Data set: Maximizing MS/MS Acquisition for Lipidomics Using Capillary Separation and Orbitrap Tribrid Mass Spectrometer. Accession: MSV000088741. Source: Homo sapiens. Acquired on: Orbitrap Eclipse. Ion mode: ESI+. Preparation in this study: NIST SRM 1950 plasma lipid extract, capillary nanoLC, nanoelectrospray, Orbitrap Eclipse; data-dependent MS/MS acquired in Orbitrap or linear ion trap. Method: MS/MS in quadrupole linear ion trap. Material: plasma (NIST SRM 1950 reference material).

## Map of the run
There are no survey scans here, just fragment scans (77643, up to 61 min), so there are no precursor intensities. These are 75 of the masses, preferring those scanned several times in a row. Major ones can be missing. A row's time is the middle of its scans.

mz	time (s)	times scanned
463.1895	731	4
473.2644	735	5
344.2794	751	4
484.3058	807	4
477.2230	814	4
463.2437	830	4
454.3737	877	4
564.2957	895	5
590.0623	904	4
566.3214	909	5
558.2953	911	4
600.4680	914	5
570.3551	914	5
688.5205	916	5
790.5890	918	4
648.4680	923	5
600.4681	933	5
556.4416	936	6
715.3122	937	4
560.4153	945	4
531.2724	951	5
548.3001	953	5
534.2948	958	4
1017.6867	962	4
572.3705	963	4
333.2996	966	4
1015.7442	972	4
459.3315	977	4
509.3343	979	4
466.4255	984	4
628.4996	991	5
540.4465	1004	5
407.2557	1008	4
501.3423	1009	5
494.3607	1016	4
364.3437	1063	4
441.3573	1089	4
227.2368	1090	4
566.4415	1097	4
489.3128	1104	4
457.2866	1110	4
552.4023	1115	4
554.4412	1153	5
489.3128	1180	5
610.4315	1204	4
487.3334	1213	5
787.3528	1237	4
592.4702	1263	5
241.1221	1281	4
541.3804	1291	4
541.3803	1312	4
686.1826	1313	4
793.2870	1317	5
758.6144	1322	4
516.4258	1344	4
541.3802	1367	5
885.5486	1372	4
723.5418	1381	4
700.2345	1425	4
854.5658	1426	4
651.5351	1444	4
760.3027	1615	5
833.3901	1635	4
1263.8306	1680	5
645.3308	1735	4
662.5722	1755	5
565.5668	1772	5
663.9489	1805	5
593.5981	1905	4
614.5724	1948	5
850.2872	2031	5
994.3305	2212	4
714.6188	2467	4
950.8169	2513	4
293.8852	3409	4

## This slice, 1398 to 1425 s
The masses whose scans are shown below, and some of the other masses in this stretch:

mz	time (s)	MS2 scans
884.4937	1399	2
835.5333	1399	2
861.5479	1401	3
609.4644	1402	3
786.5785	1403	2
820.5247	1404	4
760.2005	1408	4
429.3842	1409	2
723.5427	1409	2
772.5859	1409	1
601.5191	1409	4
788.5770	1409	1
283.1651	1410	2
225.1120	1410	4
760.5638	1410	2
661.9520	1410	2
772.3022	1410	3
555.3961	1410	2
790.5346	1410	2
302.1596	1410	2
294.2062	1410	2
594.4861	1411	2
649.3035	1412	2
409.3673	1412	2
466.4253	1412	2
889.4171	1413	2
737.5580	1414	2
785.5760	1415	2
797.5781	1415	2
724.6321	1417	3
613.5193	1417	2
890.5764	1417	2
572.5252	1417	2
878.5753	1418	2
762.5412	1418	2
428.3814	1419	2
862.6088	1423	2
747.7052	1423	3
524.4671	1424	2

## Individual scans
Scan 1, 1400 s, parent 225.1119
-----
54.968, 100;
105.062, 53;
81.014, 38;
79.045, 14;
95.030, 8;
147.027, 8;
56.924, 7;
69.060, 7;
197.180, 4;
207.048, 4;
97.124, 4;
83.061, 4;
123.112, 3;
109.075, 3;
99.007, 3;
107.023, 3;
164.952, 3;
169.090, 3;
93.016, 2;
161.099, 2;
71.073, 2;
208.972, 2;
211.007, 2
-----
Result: Composition C12H17O4+; not identified further. This scan alone may not settle the call. Much of the strong signal is not assigned to this ion.

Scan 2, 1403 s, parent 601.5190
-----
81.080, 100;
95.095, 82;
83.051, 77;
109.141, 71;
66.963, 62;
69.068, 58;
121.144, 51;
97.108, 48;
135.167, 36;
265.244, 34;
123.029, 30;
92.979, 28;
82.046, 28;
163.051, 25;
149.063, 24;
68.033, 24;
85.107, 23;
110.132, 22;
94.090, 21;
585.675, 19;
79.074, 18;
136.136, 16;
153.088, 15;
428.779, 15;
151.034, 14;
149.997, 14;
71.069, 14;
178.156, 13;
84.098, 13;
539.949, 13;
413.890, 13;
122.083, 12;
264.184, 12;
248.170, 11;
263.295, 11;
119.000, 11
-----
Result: Composition C39H69O4+; not identified further. This scan alone may not settle the call. Much of the strong signal is not assigned to this ion.

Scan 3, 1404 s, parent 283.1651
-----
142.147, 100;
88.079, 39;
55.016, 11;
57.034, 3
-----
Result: Ion formula probably C14H23N2O4+. This scan alone may not settle the call.

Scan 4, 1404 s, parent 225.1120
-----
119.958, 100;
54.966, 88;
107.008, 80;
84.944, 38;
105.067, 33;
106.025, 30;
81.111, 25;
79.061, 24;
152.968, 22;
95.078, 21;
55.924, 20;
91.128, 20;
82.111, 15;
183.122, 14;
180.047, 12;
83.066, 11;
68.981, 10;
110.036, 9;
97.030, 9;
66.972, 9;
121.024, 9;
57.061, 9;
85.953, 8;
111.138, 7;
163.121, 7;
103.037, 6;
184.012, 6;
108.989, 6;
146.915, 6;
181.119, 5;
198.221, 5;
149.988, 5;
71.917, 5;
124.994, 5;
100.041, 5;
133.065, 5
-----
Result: Composition C12H17O4+; not identified further. This scan alone may not settle the call. Much of the strong signal is not assigned to this ion.

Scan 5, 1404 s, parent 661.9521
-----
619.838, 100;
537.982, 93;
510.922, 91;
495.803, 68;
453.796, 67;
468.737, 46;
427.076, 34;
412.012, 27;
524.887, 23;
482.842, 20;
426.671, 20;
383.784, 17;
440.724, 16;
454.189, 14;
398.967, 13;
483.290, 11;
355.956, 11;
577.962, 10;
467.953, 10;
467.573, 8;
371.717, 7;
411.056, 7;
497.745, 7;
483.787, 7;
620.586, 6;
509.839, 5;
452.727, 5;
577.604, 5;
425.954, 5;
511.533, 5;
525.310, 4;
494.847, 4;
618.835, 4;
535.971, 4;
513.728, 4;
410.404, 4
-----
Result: Likely inorganic or metal-containing ion.

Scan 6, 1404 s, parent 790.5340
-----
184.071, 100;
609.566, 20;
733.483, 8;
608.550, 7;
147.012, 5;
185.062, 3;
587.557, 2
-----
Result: Ion formula probably C43H78NNaO8P+. Class: Glycerophospholipids. This scan alone may not settle the call.

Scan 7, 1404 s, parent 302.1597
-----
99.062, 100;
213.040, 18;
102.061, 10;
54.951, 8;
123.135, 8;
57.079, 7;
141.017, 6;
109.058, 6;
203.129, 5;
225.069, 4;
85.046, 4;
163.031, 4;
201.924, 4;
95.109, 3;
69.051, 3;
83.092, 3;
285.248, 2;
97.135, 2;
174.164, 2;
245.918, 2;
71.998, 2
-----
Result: Ion formula probably C14H24NO6+. This scan alone may not settle the call. Much of the strong signal is not assigned to this ion.

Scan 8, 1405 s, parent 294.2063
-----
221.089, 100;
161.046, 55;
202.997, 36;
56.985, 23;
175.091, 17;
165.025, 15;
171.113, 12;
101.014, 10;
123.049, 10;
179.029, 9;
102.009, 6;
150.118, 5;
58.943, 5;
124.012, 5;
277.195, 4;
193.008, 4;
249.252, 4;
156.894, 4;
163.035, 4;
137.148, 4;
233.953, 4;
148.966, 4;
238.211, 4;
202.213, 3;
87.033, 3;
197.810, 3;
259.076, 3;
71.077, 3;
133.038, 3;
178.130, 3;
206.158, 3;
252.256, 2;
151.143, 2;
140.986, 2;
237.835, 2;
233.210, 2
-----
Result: Ion formula probably C17H28NO3+. Much of the strong signal is not assigned to this ion.

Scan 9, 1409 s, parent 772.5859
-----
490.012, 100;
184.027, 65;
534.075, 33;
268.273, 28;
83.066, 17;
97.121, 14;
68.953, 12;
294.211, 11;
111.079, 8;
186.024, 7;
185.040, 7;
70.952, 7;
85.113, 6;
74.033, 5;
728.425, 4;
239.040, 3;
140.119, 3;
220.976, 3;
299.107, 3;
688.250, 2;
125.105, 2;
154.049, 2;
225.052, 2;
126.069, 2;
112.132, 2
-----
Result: Ion formula probably C43H83NO8P+. Much of the strong signal is not assigned to this ion.

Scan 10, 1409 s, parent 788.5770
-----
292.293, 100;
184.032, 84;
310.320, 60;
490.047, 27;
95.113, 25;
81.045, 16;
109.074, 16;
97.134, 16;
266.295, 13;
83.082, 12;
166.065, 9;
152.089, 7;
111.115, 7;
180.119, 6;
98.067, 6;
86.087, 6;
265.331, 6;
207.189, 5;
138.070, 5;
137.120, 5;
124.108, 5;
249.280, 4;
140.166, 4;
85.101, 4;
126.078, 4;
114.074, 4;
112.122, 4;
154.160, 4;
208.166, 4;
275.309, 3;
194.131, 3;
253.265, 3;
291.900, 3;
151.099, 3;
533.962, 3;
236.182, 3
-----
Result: Formula: undetermined. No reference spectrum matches.

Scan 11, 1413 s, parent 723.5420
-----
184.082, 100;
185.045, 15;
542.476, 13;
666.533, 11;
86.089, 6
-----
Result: Likely the lipid SM 34:2;O2 (C39H77N2O6P, [M+Na]+). This scan alone may not settle the call.

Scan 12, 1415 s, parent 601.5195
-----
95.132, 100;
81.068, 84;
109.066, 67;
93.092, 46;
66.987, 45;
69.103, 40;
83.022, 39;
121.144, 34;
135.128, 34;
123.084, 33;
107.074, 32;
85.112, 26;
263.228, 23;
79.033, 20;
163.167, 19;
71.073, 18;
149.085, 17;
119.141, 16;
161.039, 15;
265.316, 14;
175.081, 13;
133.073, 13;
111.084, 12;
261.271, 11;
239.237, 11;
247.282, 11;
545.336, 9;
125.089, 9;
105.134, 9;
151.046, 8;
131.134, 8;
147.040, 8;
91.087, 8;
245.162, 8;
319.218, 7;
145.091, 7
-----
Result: Ion formula probably C39H69O4+.

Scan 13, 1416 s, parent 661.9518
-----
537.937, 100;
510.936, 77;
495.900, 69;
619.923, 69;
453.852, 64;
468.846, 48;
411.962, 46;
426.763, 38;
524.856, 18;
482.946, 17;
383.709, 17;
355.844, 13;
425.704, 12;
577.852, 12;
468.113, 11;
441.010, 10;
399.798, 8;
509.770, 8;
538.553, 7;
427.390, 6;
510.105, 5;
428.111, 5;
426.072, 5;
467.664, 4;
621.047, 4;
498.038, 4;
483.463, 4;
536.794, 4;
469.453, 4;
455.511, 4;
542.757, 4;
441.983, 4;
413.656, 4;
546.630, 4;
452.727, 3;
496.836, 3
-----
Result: Likely inorganic or metal-containing ion.

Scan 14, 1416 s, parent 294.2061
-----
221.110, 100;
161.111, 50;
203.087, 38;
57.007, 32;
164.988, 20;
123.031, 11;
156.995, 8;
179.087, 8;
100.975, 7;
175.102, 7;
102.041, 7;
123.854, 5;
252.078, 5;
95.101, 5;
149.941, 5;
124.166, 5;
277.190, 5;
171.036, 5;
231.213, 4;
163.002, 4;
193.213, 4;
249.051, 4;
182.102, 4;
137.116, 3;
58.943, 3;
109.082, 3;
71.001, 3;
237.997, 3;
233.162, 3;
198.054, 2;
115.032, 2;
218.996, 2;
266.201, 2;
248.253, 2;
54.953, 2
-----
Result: Ion formula probably C17H28NO3+. This scan alone may not settle the call. Much of the strong signal is not assigned to this ion.

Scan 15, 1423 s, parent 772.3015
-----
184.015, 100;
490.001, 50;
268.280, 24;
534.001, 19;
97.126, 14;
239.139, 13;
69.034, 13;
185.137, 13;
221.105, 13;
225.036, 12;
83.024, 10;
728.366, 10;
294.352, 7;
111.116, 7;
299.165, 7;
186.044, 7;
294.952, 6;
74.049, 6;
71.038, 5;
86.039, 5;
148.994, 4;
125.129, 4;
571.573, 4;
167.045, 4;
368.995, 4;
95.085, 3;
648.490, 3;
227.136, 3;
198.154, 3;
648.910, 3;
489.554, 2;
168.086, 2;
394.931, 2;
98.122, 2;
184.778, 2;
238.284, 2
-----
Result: Formula: undetermined. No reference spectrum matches.

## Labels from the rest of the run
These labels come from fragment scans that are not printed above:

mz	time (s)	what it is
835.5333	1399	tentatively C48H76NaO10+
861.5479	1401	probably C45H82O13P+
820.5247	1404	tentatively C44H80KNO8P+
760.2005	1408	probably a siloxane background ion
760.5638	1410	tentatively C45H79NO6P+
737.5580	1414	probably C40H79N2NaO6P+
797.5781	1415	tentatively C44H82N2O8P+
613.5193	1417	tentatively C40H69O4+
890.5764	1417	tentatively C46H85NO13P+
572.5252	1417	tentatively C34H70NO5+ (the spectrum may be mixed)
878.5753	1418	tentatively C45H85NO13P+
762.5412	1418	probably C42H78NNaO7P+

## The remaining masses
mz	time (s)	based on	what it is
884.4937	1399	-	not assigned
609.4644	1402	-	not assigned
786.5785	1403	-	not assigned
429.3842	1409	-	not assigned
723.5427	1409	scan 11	likely SM 34:2;O2, C39H77N2O6P [M+Na]+
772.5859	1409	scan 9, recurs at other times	tentatively C43H83NO8P+ (the spectrum may be mixed) (perhaps background, or a peak's tail)
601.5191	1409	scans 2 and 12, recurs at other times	probably C39H69O4+ (the spectrum may be mixed) (perhaps background, or a peak's tail)
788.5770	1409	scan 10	not assigned
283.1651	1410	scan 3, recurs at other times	tentatively C14H23N2O4+ (perhaps background, or a peak's tail)
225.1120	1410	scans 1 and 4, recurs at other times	probably C12H17O4+ (the spectrum may be mixed) (perhaps background, or a peak's tail)
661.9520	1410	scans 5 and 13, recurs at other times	probably an inorganic or metal-containing ion (perhaps background, or a peak's tail)
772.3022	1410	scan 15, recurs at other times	not assigned (perhaps background, or a peak's tail)
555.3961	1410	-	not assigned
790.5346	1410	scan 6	tentatively C43H78NNaO8P+
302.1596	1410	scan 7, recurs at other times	tentatively C14H24NO6+ (the spectrum may be mixed) (perhaps background, or a peak's tail)
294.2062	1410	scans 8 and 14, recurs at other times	tentatively C17H28NO3+ (the spectrum may be mixed) (perhaps background, or a peak's tail)
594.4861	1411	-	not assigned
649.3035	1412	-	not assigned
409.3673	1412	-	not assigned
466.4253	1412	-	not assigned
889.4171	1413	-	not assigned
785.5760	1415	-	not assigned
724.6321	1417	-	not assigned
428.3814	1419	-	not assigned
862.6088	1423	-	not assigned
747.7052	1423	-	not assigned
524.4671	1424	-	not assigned